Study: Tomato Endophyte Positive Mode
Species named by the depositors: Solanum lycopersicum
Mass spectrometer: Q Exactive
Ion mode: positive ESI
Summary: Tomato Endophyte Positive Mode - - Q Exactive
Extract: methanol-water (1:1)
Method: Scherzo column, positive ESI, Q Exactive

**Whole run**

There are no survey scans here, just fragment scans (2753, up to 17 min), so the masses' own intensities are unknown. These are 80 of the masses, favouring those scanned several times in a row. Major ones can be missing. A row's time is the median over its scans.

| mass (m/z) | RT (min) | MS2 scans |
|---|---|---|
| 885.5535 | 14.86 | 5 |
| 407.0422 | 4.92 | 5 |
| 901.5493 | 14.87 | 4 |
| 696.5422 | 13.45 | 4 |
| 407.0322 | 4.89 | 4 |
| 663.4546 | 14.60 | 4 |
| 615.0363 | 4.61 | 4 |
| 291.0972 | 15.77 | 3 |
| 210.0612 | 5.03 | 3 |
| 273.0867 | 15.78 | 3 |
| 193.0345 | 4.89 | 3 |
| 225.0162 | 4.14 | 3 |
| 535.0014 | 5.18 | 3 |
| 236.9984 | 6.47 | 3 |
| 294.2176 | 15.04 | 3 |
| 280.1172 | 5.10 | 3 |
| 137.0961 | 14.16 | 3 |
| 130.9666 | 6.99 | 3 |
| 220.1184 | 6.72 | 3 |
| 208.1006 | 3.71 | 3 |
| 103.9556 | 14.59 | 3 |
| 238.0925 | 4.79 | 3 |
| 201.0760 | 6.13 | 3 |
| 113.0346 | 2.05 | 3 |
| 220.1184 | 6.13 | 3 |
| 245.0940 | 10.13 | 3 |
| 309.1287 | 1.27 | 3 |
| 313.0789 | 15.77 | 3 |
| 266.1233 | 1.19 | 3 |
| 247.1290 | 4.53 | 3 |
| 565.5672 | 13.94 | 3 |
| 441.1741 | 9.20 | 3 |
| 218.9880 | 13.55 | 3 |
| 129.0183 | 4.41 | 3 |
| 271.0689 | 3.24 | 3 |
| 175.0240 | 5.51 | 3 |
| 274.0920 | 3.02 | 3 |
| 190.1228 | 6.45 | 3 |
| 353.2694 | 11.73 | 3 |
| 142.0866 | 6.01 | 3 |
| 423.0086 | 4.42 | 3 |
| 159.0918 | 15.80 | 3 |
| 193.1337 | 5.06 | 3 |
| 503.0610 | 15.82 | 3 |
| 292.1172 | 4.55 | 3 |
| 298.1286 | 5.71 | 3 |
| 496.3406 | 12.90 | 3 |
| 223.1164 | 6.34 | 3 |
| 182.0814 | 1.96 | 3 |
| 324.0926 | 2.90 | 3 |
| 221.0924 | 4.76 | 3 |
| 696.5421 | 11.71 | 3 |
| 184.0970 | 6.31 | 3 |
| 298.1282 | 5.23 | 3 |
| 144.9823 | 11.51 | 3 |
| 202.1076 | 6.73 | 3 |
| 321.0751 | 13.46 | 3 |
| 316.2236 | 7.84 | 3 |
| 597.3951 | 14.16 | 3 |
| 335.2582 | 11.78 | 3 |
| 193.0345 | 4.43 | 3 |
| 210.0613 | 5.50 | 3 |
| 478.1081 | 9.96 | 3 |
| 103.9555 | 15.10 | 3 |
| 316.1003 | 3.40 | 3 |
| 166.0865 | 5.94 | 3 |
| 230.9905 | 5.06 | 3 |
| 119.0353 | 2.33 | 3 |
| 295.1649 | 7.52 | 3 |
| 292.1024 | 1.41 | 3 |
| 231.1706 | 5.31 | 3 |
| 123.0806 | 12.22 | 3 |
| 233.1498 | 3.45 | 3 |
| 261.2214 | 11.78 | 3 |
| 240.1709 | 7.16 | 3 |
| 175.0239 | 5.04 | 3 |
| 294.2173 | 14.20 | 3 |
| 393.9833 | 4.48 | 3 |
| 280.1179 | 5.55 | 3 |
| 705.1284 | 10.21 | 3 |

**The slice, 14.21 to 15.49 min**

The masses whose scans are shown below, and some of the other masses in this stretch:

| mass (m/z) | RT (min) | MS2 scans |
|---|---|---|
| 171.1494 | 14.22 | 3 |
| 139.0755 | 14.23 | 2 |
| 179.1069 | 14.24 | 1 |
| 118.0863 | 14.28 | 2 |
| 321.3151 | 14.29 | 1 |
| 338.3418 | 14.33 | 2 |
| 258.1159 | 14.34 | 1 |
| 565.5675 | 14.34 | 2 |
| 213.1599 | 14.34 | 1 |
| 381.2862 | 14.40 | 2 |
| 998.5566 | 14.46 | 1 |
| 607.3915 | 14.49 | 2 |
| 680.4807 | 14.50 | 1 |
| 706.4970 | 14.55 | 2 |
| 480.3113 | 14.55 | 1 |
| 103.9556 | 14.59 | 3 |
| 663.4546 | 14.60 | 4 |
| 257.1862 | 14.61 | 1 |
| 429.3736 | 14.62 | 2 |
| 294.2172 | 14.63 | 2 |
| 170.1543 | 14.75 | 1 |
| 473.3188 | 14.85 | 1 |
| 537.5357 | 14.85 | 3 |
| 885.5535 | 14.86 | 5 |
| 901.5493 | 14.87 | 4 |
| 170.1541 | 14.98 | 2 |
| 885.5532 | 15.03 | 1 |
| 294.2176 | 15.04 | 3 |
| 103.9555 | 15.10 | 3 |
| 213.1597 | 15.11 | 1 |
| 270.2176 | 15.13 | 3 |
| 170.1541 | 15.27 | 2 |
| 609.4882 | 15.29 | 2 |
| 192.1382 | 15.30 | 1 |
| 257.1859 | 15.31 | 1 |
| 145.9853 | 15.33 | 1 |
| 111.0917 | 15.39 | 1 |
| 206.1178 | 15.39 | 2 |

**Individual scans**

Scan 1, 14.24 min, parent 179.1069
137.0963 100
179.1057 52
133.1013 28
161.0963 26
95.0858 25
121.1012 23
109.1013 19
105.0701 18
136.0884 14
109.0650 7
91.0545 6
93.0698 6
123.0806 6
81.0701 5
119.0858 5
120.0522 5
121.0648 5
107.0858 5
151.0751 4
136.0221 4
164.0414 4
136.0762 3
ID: Ion C11H15O2+, likely [M+H]+ of C11H14O2; structure open. Confidence 0.82.
Possible structures for C11H14O2 [M+H]+ (probability):
- 16% 3-acetyl-2,4,4-trimethylcyclohexa-2,5-dien-1-one, CC(=O)C1=C(C)C(=O)C=CC1(C)C
- 10% 2,6-dimethyl-6-(2-oxopropyl)cyclohexa-2,4-dien-1-one, CC(=O)CC1(C)C=CC=C(C)C1=O
- 7% 5-acetyl-4,6,6-trimethylcyclohexa-2,4-dien-1-one, CC(=O)C1=C(C)C=CC(=O)C1(C)C
- 67% not listed
Peak formulas, by exact mass:
- m/z 81.0701 C6H9+ (loss of C5H6O2)
- m/z 91.0545 C7H7+ (loss of C4H8O2)
- m/z 93.0698 C7H9+ (loss of C4H6O2)
- m/z 95.0858 C7H11+ (loss of C4H4O2)
- m/z 105.0701 C8H9+ (loss of C3H6O2)
- m/z 107.0858 C8H11+ (loss of C3H4O2)
- m/z 109.0650 C7H9O+ (loss of C4H6O)
- m/z 109.1013 C8H13+ (loss of C3H2O2)
- m/z 119.0858 C9H11+ (loss of C2H4O2)
- m/z 121.0648 C8H9O+ (loss of C3H6O)
- m/z 121.1012 C9H13+ (loss of C2H2O2)
- m/z 123.0806 C8H11O+ (loss of C3H4O)
- m/z 133.1013 C10H13+ (loss of CH2O2)
- m/z 136.0884 C9H12O+•
- m/z 137.0963 C9H13O+ (loss of C2H2O)
- m/z 151.0751 C9H11O2+ (loss of C2H4)
- m/z 161.0963 C11H13O+ (loss of H2O)
- m/z 179.1057 C11H15O2+ (precursor)

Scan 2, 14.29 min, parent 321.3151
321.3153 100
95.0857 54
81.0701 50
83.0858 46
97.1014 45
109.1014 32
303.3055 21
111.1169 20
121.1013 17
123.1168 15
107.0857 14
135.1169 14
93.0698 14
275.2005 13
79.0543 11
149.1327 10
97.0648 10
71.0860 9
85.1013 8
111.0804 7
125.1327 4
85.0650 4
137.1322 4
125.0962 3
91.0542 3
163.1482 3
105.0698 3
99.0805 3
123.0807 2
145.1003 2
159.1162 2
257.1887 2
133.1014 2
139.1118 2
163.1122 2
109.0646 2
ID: The ion is C22H41O+. Confidence 1.00.
Peak formulas, by exact mass:
- m/z 71.0860 C5H11+
- m/z 79.0543 C6H7+
- m/z 81.0701 C6H9+
- m/z 83.0858 C6H11+
- m/z 85.0650 C5H9O+
- m/z 85.1013 C6H13+
- m/z 91.0542 C7H7+
- m/z 93.0698 C7H9+
- m/z 95.0857 C7H11+
- m/z 97.0648 C6H9O+
- m/z 97.1014 C7H13+
- m/z 99.0805 C6H11O+
- m/z 105.0698 C8H9+
- m/z 107.0857 C8H11+
- m/z 109.1014 C8H13+
- m/z 111.0804 C7H11O+
- m/z 111.1169 C8H15+
- m/z 121.1013 C9H13+
- m/z 123.0807 C8H11O+ (loss of C14H30)
- m/z 123.1168 C9H15+ (loss of C13H26O)
- m/z 125.0962 C8H13O+ (loss of C14H28)
- m/z 125.1327 C9H17+ (loss of C13H24O)
- m/z 133.1014 C10H13+
- m/z 135.1169 C10H15+ (loss of C12H26O)
- m/z 137.1322 C10H17+ (loss of C12H24O)
- m/z 139.1118 C9H15O+ (loss of C13H26)
- m/z 149.1327 C11H17+ (loss of C11H24O)
- m/z 163.1482 C12H19+ (loss of C10H22O)
- m/z 303.3055 C22H39+ (loss of H2O)
- m/z 321.3153 C22H41O+ (precursor)

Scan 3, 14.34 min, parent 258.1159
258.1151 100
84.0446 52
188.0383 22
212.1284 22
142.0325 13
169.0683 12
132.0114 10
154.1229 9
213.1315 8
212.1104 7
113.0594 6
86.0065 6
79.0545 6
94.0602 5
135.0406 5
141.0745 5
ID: The ion is C12H20NO3S+. Confidence 0.91.
Possible structures for C12H19NO3S [M+H]+ (probability):
- 8% CCCCCC=CC(=O)C1NC(C(=O)O)CS1 (in silico)
- 3% CCCCCC=C(C=O)C1NC(C(=O)O)CS1 (in silico)
- 89% not listed
Peak formulas, by exact mass:
- m/z 79.0545 C6H7+ (loss of C6H13NO3S)
- m/z 84.0446 C4H6NO+ (loss of C8H14O2S)
- m/z 86.0065 C3H4NS+ (loss of C9H16O3)
- m/z 113.0594 C6H9O2+ (loss of C6H11NOS)
- m/z 132.0114 C4H6NO2S+ (loss of C8H14O)
- m/z 142.0325 C6H8NOS+ (loss of C6H12O2)
- m/z 154.1229 C9H16NO+ (loss of C3H4O2S)
- m/z 169.0683 C9H13OS+ (loss of C3H7NO2)
- m/z 188.0383 C7H10NO3S+ (loss of C5H10)
- m/z 212.1104 C11H18NOS+ (loss of CH2O2)
- m/z 212.1284 C11H18NO3+ (loss of CH2S)
- m/z 258.1151 C12H20NO3S+ (precursor)

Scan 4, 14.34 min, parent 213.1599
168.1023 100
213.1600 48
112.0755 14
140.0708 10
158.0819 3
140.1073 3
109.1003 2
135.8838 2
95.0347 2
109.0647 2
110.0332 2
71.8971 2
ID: Ion C11H21N2O2+, likely [M+H]+ of C11H20N2O2; structure open. Confidence 0.97.
Peak formulas, by exact mass:
- m/z 112.0755 C6H10NO+ (loss of C5H11NO)
- m/z 140.0708 C7H10NO2+ (loss of C4H11N)
- m/z 168.1023 C9H14NO2+ (loss of C2H7N)
- m/z 213.1600 C11H21N2O2+ (precursor)

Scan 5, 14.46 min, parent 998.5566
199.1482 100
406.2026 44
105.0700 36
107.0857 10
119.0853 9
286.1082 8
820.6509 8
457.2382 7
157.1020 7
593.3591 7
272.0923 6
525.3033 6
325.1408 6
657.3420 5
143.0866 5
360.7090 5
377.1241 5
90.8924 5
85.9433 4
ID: By mass alone: 157.1020 C12H13+, 119.0853 C9H11+, 107.0857 C8H11+, 105.0700 C8H9+.

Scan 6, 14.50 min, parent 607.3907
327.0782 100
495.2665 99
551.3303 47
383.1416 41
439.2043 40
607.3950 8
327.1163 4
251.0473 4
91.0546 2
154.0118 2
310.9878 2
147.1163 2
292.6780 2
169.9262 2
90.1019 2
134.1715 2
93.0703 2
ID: Ion C38H56O4P+, likely [M+H]+ of C38H55O4P; structure open. Confidence 0.96.
Possible structures for C38H55O4P [M+H]+ (probability):
- 15% CC(C)(C)c1ccc(OP(=O)(Oc2ccc(C(C)(C)C)cc2C(C)(C)C)Oc2ccc(C(C)(C)C)cc2C(C)(C)C)cc1 (in silico)
- 14% (2-tert-butylphenyl) bis(2,4-ditert-butylphenyl) phosphate, CC(C)(C)c1ccc(OP(=O)(Oc2ccccc2C(C)(C)C)Oc2ccc(C(C)(C)C)cc2C(C)(C)C)c(C(C)(C)C)c1
- 71% not listed
Peak formulas, by exact mass:
- m/z 251.0473 C12H12O4P+
- m/z 327.0782 C18H16O4P+
- m/z 383.1416 C22H24O4P+
- m/z 439.2043 C26H32O4P+ (loss of C12H24)
- m/z 495.2665 C30H40O4P+ (loss of C8H16)
- m/z 551.3303 C34H48O4P+ (loss of C4H8)
- m/z 607.3950 C38H56O4P+ (precursor)

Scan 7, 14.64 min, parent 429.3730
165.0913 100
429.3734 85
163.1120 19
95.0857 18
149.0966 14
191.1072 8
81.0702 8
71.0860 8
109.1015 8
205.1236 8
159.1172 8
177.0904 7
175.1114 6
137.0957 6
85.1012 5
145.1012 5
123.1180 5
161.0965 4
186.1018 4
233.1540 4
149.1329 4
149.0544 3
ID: The ion is C29H49O2+. Confidence 0.98.
Peak formulas, by exact mass:
- m/z 71.0860 C5H11+
- m/z 81.0702 C6H9+
- m/z 85.1012 C6H13+
- m/z 95.0857 C7H11+
- m/z 109.1015 C8H13+
- m/z 123.1180 C9H15+
- m/z 137.0957 C9H13O+
- m/z 145.1012 C11H13+
- m/z 149.0966 C10H13O+
- m/z 159.1172 C12H15+
- m/z 161.0965 C11H13O+
- m/z 163.1120 C11H15O+
- m/z 165.0913 C10H13O2+
- m/z 175.1114 C12H15O+
- m/z 177.0904 C11H13O2+
- m/z 191.1072 C12H15O2+
- m/z 205.1236 C13H17O2+
- m/z 429.3734 C29H49O2+ (precursor)

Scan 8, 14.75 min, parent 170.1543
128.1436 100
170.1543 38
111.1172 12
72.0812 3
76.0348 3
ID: Ion C10H20NO+, likely [M+H]+ of C10H19NO; structure open. Confidence 0.93.
Peak formulas, by exact mass:
- m/z 111.1172 C8H15+ (loss of C2H5NO)
- m/z 128.1436 C8H18N+ (loss of C2H2O)
- m/z 170.1543 C10H20NO+ (precursor)

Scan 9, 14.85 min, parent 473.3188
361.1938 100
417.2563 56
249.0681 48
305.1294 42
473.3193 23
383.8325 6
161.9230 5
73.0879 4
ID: Ion C29H46O3P+, likely [M+H]+ of C29H45O3P; structure open. Confidence 0.91.
Possible structures for C29H45O3P [M+H]+ (probability):
- 25% CC(C)(C)c1ccc(OP(C)(=O)Oc2ccc(C(C)(C)C)cc2C(C)(C)C)c(C(C)(C)C)c1
- 14% bis(2,4-ditert-butylphenyl) methyl phosphite, COP(Oc1ccc(C(C)(C)C)cc1C(C)(C)C)Oc1ccc(C(C)(C)C)cc1C(C)(C)C
- 11% Cc1cc(C(C)(C)C)c(OP(O)Oc2ccc(C(C)(C)C)cc2C(C)(C)C)c(C(C)(C)C)c1
- 50% not listed
Peak formulas, by exact mass:
- m/z 249.0681 C13H14O3P+
- m/z 305.1294 C17H22O3P+ (loss of C12H24)
- m/z 361.1938 C21H30O3P+ (loss of C8H16)
- m/z 417.2563 C25H38O3P+ (loss of C4H8)
- m/z 473.3193 C29H46O3P+ (precursor)

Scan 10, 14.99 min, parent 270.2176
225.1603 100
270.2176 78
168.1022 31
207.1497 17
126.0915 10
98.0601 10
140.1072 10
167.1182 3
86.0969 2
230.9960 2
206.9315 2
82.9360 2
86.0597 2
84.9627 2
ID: Ion C14H28N3O2+, likely [M+H]+ of C14H27N3O2; structure open. Confidence 0.90.
Peak formulas, by exact mass:
- m/z 98.0601 C5H8NO+ (loss of C9H20N2O)
- m/z 126.0915 C7H12NO+ (loss of C7H16N2O)
- m/z 140.1072 C8H14NO+ (loss of C6H14N2O)
- m/z 168.1022 C9H14NO2+ (loss of C5H14N2)
- m/z 207.1497 C12H19N2O+
- m/z 225.1603 C12H21N2O2+ (loss of C2H7N)
- m/z 270.2176 C14H28N3O2+ (precursor)

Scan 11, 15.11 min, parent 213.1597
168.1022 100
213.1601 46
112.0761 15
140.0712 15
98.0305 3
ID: Ion C11H21N2O2+, likely [M+H]+ of C11H20N2O2; structure open. Confidence 0.98.
Peak formulas, by exact mass:
- m/z 112.0761 C6H10NO+ (loss of C5H11NO)
- m/z 140.0712 C7H10NO2+ (loss of C4H11N)
- m/z 168.1022 C9H14NO2+ (loss of C2H7N)
- m/z 213.1601 C11H21N2O2+ (precursor)

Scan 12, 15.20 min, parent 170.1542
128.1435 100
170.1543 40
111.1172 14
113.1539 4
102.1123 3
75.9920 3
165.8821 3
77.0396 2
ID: Ion C10H20NO+, likely [M+H]+ of C10H19NO; structure open. Confidence 0.91.
Peak formulas, by exact mass:
- m/z 111.1172 C8H15+ (loss of C2H5NO)
- m/z 128.1435 C8H18N+ (loss of C2H2O)
- m/z 170.1543 C10H20NO+ (precursor)

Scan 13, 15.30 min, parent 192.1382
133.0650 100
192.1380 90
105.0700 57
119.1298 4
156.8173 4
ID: The ion is C12H18NO+. Confidence 0.98.
Peak formulas, by exact mass:
- m/z 105.0700 C8H9+ (loss of C4H9NO)
- m/z 133.0650 C9H9O+ (loss of C3H9N)
- m/z 192.1380 C12H18NO+ (precursor)

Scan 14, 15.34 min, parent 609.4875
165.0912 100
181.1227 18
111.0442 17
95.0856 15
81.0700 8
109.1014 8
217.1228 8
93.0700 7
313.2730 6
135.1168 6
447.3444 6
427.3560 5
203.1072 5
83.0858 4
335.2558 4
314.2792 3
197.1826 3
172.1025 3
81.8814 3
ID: The ion is C40H65O4+. Confidence 0.92.
Peak formulas, by exact mass:
- m/z 81.0700 C6H9+
- m/z 83.0858 C6H11+
- m/z 93.0700 C7H9+
- m/z 95.0856 C7H11+
- m/z 109.1014 C8H13+
- m/z 111.0442 C6H7O2+
- m/z 135.1168 C10H15+
- m/z 165.0912 C10H13O2+
- m/z 181.1227 C11H17O2+
- m/z 203.1072 C13H15O2+
- m/z 217.1228 C14H17O2+
- m/z 313.2730 C19H37O3+
- m/z 427.3560 C29H47O2+ (loss of C11H18O2)

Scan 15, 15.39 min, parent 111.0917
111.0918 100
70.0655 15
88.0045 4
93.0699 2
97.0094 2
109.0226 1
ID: The ion is C6H11N2+. Confidence 0.99.
Peak formulas, by exact mass:
- m/z 70.0655 C4H8N+ (loss of C2H3N)
- m/z 111.0918 C6H11N2+ (precursor)

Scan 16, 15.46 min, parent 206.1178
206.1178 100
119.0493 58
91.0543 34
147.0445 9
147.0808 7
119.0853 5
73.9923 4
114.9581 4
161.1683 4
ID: The ion is C12H16NO2+. Confidence 1.00.
Peak formulas, by exact mass:
- m/z 91.0543 C7H7+ (loss of C5H9NO2)
- m/z 119.0493 C8H7O+ (loss of C4H9NO)
- m/z 119.0853 C9H11+ (loss of C3H5NO2)
- m/z 147.0445 C9H7O2+ (loss of C3H9N)
- m/z 147.0808 C10H11O+ (loss of C2H5NO)
- m/z 206.1178 C12H16NO2+ (precursor)

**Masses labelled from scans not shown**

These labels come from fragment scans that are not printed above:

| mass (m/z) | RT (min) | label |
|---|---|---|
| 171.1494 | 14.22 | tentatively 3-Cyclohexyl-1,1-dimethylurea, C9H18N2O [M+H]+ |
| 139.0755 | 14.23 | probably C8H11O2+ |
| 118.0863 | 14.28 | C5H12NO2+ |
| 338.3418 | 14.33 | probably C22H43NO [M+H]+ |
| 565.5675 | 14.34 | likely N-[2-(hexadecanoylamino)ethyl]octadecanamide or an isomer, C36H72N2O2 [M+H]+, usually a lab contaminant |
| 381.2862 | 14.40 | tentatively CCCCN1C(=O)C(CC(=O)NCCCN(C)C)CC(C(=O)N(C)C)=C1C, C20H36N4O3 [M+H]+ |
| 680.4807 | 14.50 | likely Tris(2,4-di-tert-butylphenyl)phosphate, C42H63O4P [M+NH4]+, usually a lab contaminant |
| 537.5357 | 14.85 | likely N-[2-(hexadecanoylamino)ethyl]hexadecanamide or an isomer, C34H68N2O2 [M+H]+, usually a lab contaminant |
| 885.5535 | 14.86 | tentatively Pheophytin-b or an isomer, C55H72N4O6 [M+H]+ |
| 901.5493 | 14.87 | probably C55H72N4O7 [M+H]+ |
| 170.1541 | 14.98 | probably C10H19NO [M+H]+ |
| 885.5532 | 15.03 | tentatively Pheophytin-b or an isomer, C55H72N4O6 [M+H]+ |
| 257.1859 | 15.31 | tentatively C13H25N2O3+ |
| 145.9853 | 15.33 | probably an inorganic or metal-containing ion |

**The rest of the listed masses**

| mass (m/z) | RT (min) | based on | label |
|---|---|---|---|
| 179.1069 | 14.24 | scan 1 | probably C11H14O2 [M+H]+ |
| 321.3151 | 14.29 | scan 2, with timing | probably [M+H-NH3]+ of the molecule that gives 338.3418 (C22H43NO) |
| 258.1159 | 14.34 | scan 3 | C12H20NO3S+ |
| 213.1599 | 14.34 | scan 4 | probably C11H20N2O2 [M+H]+ |
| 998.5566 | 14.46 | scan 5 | not assigned |
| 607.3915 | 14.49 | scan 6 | probably C38H55O4P [M+H]+ |
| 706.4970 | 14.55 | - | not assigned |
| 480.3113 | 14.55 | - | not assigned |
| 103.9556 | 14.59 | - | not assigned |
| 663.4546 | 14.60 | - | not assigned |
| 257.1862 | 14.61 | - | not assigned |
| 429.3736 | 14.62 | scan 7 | C29H49O2+ |
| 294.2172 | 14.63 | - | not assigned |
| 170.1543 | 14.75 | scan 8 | probably C10H19NO [M+H]+ |
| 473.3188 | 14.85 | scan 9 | probably C29H45O3P [M+H]+ |
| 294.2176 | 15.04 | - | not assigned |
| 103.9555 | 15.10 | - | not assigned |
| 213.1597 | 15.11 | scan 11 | probably C11H20N2O2 [M+H]+ |
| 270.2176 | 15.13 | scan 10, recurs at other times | probably C14H27N3O2 [M+H]+ (perhaps background, or a peak's tail) |
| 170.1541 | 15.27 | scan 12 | probably C10H19NO [M+H]+ |
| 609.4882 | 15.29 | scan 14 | C40H65O4+ |
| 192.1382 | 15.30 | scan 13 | C12H18NO+ |
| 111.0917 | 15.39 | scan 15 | C6H11N2+ |
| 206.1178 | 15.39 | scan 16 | C12H16NO2+ |

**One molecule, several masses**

- At 14.33 min, 2 masses probably come from one molecule, C22H43NO: 338.3418 [M+H]+ and 321.3151 [M+H-NH3]+.